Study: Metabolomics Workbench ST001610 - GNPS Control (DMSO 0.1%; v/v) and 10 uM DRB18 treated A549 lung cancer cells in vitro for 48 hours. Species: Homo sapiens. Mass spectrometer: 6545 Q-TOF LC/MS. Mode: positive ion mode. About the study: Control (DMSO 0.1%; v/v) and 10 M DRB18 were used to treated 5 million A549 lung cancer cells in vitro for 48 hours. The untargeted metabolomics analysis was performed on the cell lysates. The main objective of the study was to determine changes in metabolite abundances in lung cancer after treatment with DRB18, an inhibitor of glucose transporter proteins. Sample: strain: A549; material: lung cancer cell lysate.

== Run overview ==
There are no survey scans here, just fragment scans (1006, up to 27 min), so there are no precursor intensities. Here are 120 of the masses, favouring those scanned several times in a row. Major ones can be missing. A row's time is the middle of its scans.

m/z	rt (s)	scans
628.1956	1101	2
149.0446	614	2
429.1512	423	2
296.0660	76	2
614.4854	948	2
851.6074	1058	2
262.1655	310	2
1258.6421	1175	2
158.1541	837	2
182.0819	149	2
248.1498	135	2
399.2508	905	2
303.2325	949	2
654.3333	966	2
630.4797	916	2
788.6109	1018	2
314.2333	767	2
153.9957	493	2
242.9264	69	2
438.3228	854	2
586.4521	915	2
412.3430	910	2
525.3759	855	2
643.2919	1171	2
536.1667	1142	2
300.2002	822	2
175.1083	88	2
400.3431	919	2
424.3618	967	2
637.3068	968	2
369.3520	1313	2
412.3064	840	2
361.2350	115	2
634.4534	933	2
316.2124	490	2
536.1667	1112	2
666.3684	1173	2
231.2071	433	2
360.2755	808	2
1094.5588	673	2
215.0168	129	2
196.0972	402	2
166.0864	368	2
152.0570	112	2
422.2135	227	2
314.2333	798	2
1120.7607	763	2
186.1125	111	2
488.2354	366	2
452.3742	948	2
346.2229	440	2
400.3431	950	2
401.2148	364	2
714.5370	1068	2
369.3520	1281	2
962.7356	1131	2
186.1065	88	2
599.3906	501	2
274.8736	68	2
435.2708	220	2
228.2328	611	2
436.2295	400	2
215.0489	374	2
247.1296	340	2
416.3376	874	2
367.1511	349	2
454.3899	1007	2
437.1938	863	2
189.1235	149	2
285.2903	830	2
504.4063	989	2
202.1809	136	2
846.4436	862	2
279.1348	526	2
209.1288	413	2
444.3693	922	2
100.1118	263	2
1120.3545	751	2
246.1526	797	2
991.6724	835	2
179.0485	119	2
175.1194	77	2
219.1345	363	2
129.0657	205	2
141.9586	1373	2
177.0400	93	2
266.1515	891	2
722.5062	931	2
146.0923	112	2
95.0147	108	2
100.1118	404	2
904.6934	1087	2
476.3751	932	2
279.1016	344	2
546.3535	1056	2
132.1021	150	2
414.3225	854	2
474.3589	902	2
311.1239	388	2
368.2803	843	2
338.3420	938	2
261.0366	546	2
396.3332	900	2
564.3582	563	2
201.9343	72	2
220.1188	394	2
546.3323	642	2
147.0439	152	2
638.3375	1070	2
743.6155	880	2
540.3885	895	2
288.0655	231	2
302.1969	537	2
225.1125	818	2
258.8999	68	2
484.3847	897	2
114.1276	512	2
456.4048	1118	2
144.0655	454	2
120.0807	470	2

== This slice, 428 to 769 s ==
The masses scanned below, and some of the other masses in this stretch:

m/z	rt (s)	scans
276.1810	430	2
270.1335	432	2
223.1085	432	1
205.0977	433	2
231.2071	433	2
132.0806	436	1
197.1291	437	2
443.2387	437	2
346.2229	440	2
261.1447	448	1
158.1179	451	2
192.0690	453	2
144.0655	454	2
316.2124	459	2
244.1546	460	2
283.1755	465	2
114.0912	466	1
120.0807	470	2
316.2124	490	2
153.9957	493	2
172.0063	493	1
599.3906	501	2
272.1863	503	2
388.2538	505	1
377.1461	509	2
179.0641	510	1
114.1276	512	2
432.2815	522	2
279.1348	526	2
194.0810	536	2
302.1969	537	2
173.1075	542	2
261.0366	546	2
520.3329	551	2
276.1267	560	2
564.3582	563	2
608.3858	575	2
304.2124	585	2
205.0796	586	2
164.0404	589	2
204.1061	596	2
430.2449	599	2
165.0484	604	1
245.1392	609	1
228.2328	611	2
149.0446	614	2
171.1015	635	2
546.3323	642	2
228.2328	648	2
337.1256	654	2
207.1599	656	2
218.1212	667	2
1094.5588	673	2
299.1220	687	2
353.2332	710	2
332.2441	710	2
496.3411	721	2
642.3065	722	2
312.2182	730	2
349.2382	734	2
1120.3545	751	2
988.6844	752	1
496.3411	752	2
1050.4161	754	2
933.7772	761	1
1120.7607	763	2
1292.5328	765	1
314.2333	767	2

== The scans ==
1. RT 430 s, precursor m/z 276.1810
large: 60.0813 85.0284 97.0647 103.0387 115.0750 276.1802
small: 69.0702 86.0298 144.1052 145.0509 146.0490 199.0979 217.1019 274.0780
Level 3: CAR 6:0;O | C13H25NO5 | [M+H]+. Only the carbons, unsaturation and extra oxygens of the chain are known.
Annotated peaks: 276.1802: precursor; 115.0750: C6H11O2+; 103.0387: C4H7O3+; 97.0647: C6H9O+; 85.0284: C4H5O2+; 69.0702: C5H9+; 60.0813: C3H10N+

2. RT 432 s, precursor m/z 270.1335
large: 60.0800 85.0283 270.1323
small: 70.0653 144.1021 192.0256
Ion C13H20NO5+, likely [M+H]+ of C13H19NO5; structure open.
Possible structures for C13H19NO5 [M+H]+ (probability): Cc1occc1C(=O)OC(CC(=O)[O-])C[N+](C)(C)C (in silico): 0.18; not listed: 0.82
Annotated peaks: 270.1323: precursor; 144.1021: C7H14NO2+; 85.0283: C4H5O2+; 70.0653: C4H8N+; 60.0800: C3H10N+

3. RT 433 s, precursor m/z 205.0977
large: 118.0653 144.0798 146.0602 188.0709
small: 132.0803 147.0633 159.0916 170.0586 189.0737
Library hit: Tryptophan; C11H12N2O2; [M+H]+; NC(Cc1c[nH]c2ccccc12)C(=O)O.
Annotated peaks: 188.0709: C11H10NO2+ (NH3 lost); 159.0916: C10H11N2+ tryptophan immonium; 146.0602: C9H8NO+ (C2H5NO lost); 144.0798: C10H10N+ (CH3NO2 lost); 132.0803: C9H10N+ (*Cc1c[nH]c2ccccc12); 118.0653: C8H8N+ (*c1c[nH]c2ccccc12)

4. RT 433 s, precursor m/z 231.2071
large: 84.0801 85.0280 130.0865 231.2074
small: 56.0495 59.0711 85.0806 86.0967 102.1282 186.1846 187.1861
Ion C12H27N2O2+, likely [M+H]+ of C12H26N2O2; structure open.
Possible structures for C12H26N2O2 [M+H]+ (probability): 2-amino-6-(dipropylamino)hexanoic acid, CCCN(CCC)CCCCC(N)C(=O)O: 0.21; 2-amino-6-(hexylamino)hexanoic acid, CCCCCCNCCCCC(N)C(=O)O: 0.19; not listed: 0.60
Annotated peaks: 231.2074: precursor; 186.1846: C11H24NO+ (CH3NO lost); 130.0865: C6H12NO2+; 102.1282: C6H16N+; 85.0280: C4H5O2+; 84.0801: C5H10N+

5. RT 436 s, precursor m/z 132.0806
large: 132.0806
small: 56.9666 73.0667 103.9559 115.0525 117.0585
Ion formula probably C9H10N+. A better scan would help confirm this.

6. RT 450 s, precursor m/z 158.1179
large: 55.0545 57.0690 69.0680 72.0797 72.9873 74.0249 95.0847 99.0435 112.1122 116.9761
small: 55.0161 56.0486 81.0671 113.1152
Composition C8H16NO2+; not identified further.
Annotated peaks: 112.1122: C7H14N+ (CH2O2 lost); 99.0435: C5H7O2+ (C3H9N lost); 95.0847: C7H11+ (CH5NO2 lost); 57.0690: C4H9+; 56.0486: C3H6N+; 55.0545: C4H7+

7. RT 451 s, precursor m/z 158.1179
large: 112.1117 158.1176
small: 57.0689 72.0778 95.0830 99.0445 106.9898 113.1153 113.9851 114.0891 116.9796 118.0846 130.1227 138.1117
Composition C8H16NO2+; not identified further.

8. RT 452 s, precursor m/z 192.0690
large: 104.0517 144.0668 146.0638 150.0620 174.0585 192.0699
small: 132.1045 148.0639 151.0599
N-acetyl-dl-methionine, C7H13NO3S, [M+H]+, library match (level 2). SMILES O=C(C)NC(CCSC)C(=O)O.
Annotated peaks: 192.0699: precursor; 174.0585: C7H12NO2S+ (H2O lost); 146.0638: C6H12NOS+ (CH2O2 lost); 104.0517: C4H10NS+ (C3H4O3 lost)

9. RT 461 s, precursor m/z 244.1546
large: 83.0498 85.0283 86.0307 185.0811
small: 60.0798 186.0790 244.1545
Composition C12H22NO4+; not identified further.
Annotated peaks: 244.1545: precursor; 185.0811: C9H13O4+ (C3H9N lost); 85.0283: C4H5O2+; 83.0498: C5H7O+; 60.0798: C3H10N+

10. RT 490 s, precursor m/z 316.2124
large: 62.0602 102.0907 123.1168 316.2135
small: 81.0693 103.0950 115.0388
Ion C16H30NO5+, likely [M+H]+ of C16H29NO5; structure open.
Possible structures for C16H29NO5 [M+H]+ (probability): COC(=O)CCC(=O)OCCN1C(C)(C)CC(O)CC1(C)C: 0.11; CC1(C)CC(OC(=O)CCCC(=O)O)CC(C)(C)N1CCO (in silico): 0.03; COC(=O)CCC(=O)OC1CC(C)(C)N(CCO)C(C)(C)C1 (in silico): 0.03; not listed: 0.83
Annotated peaks: 316.2135: precursor; 123.1168: C9H15+; 102.0907: C5H12NO+; 62.0602: C2H8NO+

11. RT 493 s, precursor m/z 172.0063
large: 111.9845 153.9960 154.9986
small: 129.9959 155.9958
Ion formula probably C6H6NO3S+. This ion alone may not settle the call.
Annotated peaks: 153.9960: C6H4NO2S+ (H2O lost); 111.9845: C4H2NOS+ (C2H4O2 lost)

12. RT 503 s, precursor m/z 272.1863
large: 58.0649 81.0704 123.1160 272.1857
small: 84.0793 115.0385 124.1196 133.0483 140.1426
Ion C14H26NO4+, likely [M+H]+ of C14H25NO4; structure open.
Possible structures for C14H25NO4 [M+H]+ (probability): COC(=O)CCC(=O)OC1CC(C)(C)NC(C)(C)C1: 0.25; CC1(C)CC(OC(=O)CCCC(=O)O)CC(C)(C)N1: 0.23; CC(CC(=O)OC1CC(C)(C)NC(C)(C)C1)C(=O)O: 0.04; not listed: 0.48
Annotated peaks: 272.1857: precursor; 140.1426: C9H18N+; 123.1160: C9H15+; 115.0385: C5H7O3+; 81.0704: C6H9+; 58.0649: C3H8N+

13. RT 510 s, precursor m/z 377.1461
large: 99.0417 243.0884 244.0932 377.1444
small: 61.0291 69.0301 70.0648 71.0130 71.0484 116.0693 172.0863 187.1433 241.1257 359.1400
C17H20N4O6, [M+H]+: Riboflavin or an isomer (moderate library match). C(O)(Cn1c2nc(=O)[nH]c(=O)c-2nc2cc(C)c(C)cc21)C(O)C(O)CO.
Annotated peaks: 377.1444: precursor; 243.0884: C14H13NO3+•; 172.0863: C10H10N3+; 71.0484: C4H7O+; 71.0130: C3H3O2+; 61.0291: C2H5O2+

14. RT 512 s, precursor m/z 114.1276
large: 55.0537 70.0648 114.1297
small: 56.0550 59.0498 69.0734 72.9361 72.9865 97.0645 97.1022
Composition C7H16N+; not identified further. May be an in-source fragment.
Annotated peaks: 70.0648: C4H8N+ (C3H8 lost); 55.0537: C4H7+ (C3H9N lost)

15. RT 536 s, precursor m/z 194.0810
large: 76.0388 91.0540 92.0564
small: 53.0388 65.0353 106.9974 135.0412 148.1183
Phenylacetylglycine, O=C(O)CNC(=O)Cc1ccccc1; C10H11NO3, [M+H]+. No standard was run.
Possible structures for C10H11NO3 [M+H]+ (probability): Phenylacetylglycine, O=C(O)CNC(=O)Cc1ccccc1: 0.92; not listed: 0.08
Annotated peaks: 91.0540: C7H7+ benzyl/tropylium; 76.0388: C2H6NO2+; 53.0388: C4H5+

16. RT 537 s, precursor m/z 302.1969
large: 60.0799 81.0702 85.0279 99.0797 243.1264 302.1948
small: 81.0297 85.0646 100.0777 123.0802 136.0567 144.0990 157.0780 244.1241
acylcarnitine; CAR 8:1;O; C15H27NO5; [M+H]+.
Annotated peaks: 302.1948: precursor; 123.0802: C8H11O+; 99.0797: C6H11O+; 85.0646: C5H9O+; 85.0279: C4H5O2+; 81.0702: C6H9+; 60.0799: C3H10N+

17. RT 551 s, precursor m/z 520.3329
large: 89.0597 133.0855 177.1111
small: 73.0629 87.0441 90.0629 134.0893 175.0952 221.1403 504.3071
Level 2: undecaethylene glycol | C22H46O12 | [M+NH4]+ | OCCOCCOCCOCCOCCOCCOCCOCCOCCOCCOCCO.
Annotated peaks: 177.1111: C8H17O4+ (*CCOCCOCCOCCO); 175.0952: C8H15O4+; 133.0855: C6H13O3+ (*CCOCCOCCO); 89.0597: C4H9O2+ (*CCOCCO); 87.0441: C4H7O2+

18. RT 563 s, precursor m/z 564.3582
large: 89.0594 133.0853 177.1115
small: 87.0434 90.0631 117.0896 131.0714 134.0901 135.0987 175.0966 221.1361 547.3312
[M+NH4]+ of C24H50O13. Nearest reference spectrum dodecaethylene glycol, OCCOCCOCCOCCOCCOCCOCCOCCOCCOCCOCCOCCO; the fit is partial, so an isomer is as likely.
Annotated peaks: 547.3312: C24H51O13+ (NH3 lost); 177.1115: C8H17O4+; 175.0966: C8H15O4+; 133.0853: C6H13O3+; 89.0594: C4H9O2+; 87.0434: C4H7O2+

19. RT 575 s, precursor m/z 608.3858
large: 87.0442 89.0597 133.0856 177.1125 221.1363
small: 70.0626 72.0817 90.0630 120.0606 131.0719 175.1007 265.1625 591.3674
HO-PEG13-OH, OCCOCCOCCOCCOCCOCCOCCOCCOCCOCCOCCOCCOCCO; C26H54O14, [M+NH4]+. No standard was run.
Possible structures for C26H54O14 [M+NH4]+ (probability): HO-PEG13-OH, OCCOCCOCCOCCOCCOCCOCCOCCOCCOCCOCCOCCOCCO: 0.96; not listed: 0.04
Annotated peaks: 177.1125: C8H17O4+ (*CCOCCOCCOCCO); 133.0856: C6H13O3+ (*CCOCCOCCO); 89.0597: C4H9O2+ (*CCOCCO); 87.0442: C4H7O2+

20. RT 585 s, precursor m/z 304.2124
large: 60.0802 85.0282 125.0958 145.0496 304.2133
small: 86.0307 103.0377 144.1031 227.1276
[M+H]+ of CAR 8:0;O, C15H29NO5 (rule-based lipid annotation).
Annotated peaks: 304.2133: precursor; 227.1276: C12H19O4+; 145.0496: C6H9O4+; 125.0958: C8H13O+; 85.0282: C4H5O2+; 60.0802: C3H10N+

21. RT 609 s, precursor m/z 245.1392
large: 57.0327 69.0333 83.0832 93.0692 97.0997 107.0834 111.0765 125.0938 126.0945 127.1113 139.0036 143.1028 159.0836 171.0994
Ion C12H21O5+, likely [M+H]+ of C12H20O5; structure open. Much of the strong signal is not assigned to this ion.

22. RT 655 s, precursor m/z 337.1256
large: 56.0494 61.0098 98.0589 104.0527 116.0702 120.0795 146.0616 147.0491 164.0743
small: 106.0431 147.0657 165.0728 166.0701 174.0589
Ion C13H25N2O4S2+, likely [M+H]+ of C13H24N2O4S2; structure open.
Possible structures for C13H24N2O4S2 [M+H]+ (probability): COC(=O)C(CCSC)NC(=O)C(CCSC)NC(C)=O (in silico): 0.20; not listed: 0.80
Annotated peaks: 174.0589: C7H12NO2S+; 165.0728: C10H13S+; 164.0743: C6H14NO2S+; 116.0702: C5H10NO2+; 104.0527: C4H10NS+; 61.0098: C2H5S+; 56.0494: C3H6N+

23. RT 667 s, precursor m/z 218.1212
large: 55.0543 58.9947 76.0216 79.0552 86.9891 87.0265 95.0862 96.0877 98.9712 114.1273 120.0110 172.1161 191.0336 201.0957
Ion C10H20NO2S+, likely [M+H]+ of C10H19NO2S; structure open.
Possible structures for C10H19NO2S [M+H]+ (probability): 2-hexyl-1,3-thiazolidine-4-carboxylic acid, CCCCCCC1NC(C(=O)O)CS1: 0.38; not listed: 0.62
Annotated peaks: 172.1161: C9H18NS+ (CH2O2 lost); 120.0110: C3H6NO2S+ (C7H14 lost); 114.1273: C7H16N+; 95.0862: C7H11+; 87.0265: C4H7S+; 86.9891: C3H3OS+; 76.0216: C2H6NS+; 58.9947: C2H3S+; 55.0543: C4H7+

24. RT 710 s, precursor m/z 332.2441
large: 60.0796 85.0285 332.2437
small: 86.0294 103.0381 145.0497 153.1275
Level 3: CAR 10:0;O | C17H33NO5 | [M+H]+.
Annotated peaks: 332.2437: precursor; 153.1275: C10H17O+; 145.0497: C6H9O4+; 85.0285: C4H5O2+

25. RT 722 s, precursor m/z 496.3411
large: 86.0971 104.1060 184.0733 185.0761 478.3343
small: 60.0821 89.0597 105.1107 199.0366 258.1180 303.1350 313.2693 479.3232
Level 3: LPC 16:0 | C24H50NO7P | [M+H]+.
Annotated peaks: 184.0733: C5H15NO4P+; 104.1060: C5H14NO+; 86.0971: C5H12N+

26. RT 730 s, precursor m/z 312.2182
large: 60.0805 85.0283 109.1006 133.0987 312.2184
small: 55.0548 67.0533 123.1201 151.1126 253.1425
[M+H]+ of CAR 10:2, C17H29NO4 (rule-based lipid annotation).
Annotated peaks: 312.2184: precursor; 253.1425: C14H21O4+ (C3H9N lost); 109.1006: C8H13+; 85.0283: C4H5O2+; 60.0805: C3H10N+

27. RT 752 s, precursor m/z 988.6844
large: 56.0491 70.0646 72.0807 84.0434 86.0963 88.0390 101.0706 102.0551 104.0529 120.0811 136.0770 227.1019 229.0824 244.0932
Low-mass fragments fit 120.0811 C8H10N+, 102.0551 C4H8NO2+, 101.0706 C4H9N2O+, 88.0390 C3H6NO2+, 86.0963 C5H12N+, 72.0807 C4H10N+, 70.0646 C4H8N+, 56.0491 C3H6N+. Commonly read as 120.0811 (phenylalanine immonium), 86.0963 (leucine or isoleucine immonium), 70.0646 (proline immonium), though other structures fit. Formula: undetermined. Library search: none.

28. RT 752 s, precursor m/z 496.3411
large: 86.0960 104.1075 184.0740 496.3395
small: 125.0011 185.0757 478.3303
Lipid: LPC 16:0 (C24H50NO7P, [M+H]+).
Annotated peaks: 496.3395: precursor; 478.3303: C24H49NO6P+ (H2O lost); 184.0740: C5H15NO4P+; 104.1075: C5H14NO+; 86.0960: C5H12N+

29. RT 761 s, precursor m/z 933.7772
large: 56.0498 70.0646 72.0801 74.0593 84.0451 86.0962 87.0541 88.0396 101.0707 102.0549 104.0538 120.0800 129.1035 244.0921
Low-mass fragments fit 120.0800 C8H10N+, 102.0549 C4H8NO2+, 101.0707 C4H9N2O+, 88.0396 C3H6NO2+, 86.0962 C5H12N+, 74.0593 C3H8NO+, 72.0801 C4H10N+, 70.0646 C4H8N+, 56.0498 C3H6N+. Commonly read as 120.0800 (phenylalanine immonium), 86.0962 (leucine or isoleucine immonium), 70.0646 (proline immonium), though other structures fit. Formula: undetermined. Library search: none.

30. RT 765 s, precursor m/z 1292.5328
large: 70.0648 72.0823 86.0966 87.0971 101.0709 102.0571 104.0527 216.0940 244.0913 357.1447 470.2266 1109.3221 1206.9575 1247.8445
Low-mass fragments fit 101.0709 C4H9N2O+, 86.0966 C5H12N+, 70.0648 C4H8N+. Commonly read as 86.0966 (leucine or isoleucine immonium), 70.0648 (proline immonium), though other structures fit. Formula: undetermined. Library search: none.

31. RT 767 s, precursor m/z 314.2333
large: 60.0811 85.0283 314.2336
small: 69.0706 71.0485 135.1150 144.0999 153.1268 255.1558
Composition C17H32NO4+; not identified further. Class: Fatty Acyls.
Annotated peaks: 314.2336: precursor; 153.1268: C10H17O+; 85.0283: C4H5O2+; 60.0811: C3H10N+

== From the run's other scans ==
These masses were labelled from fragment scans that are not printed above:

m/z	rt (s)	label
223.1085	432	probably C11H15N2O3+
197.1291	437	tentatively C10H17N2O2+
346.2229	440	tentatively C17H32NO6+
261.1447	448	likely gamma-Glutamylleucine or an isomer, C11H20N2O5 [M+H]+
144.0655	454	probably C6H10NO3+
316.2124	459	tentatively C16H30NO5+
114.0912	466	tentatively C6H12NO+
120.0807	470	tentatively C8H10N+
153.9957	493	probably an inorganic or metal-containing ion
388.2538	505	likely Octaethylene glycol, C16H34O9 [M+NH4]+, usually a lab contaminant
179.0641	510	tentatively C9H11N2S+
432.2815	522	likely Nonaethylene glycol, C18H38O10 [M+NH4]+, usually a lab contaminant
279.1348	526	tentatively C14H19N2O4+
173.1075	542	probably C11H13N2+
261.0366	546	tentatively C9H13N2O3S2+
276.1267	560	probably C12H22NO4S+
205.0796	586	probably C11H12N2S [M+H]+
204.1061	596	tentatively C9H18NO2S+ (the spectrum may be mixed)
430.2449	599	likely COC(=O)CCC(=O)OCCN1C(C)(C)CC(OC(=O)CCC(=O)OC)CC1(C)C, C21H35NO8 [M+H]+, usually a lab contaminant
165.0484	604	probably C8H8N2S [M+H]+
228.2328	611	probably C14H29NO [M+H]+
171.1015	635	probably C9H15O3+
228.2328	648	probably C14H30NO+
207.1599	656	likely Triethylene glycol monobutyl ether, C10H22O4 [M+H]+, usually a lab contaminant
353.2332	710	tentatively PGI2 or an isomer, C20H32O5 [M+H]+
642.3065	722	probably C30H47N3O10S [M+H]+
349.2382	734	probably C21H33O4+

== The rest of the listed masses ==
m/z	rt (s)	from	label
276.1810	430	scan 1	CAR 6:0;O, C13H25NO5 [M+H]+
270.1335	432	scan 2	probably C13H19NO5 [M+H]+
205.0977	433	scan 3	putatively Tryptophan, C11H12N2O2 [M+H]+
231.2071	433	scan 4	probably C12H26N2O2 [M+H]+
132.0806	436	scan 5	tentatively C9H10N+
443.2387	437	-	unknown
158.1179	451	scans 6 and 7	C8H16NO2+
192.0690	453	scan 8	putatively N-acetyl-dl-methionine, C7H13NO3S [M+H]+
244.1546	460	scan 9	C12H22NO4+
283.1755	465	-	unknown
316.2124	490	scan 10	probably C16H29NO5 [M+H]+
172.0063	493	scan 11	tentatively C6H6NO3S+
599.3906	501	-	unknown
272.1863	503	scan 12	probably C14H25NO4 [M+H]+
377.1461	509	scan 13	tentatively Riboflavin or an isomer, C17H20N4O6 [M+H]+
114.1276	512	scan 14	probably C7H16N+
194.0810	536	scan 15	Phenylacetylglycine, C10H11NO3 [M+H]+
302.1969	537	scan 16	CAR 8:1;O, C15H27NO5 [M+H]+
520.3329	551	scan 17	putatively undecaethylene glycol, C22H46O12 [M+NH4]+, usually a lab contaminant
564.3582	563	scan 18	tentatively dodecaethylene glycol or an isomer, C24H50O13 [M+NH4]+, usually a lab contaminant
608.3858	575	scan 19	HO-PEG13-OH, C26H54O14 [M+NH4]+, usually a lab contaminant
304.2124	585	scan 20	CAR 8:0;O, C15H29NO5 [M+H]+
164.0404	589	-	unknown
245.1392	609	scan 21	probably C12H20O5 [M+H]+ (the spectrum may be mixed)
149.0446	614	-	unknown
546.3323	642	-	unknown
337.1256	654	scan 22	probably C13H24N2O4S2 [M+H]+
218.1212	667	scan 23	probably C10H19NO2S [M+H]+
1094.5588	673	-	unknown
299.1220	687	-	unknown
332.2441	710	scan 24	CAR 10:0;O, C17H33NO5 [M+H]+
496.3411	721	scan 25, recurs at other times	LPC 16:0, C24H50NO7P [M+H]+ (perhaps background, or a peak's tail)
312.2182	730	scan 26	CAR 10:2, C17H29NO4 [M+H]+
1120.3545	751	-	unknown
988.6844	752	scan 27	unknown
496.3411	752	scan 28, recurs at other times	LPC 16:0, C24H50NO7P [M+H]+ (perhaps background, or a peak's tail)
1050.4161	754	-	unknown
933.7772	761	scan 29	unknown
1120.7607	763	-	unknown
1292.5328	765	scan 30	unknown
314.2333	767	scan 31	C17H32NO4+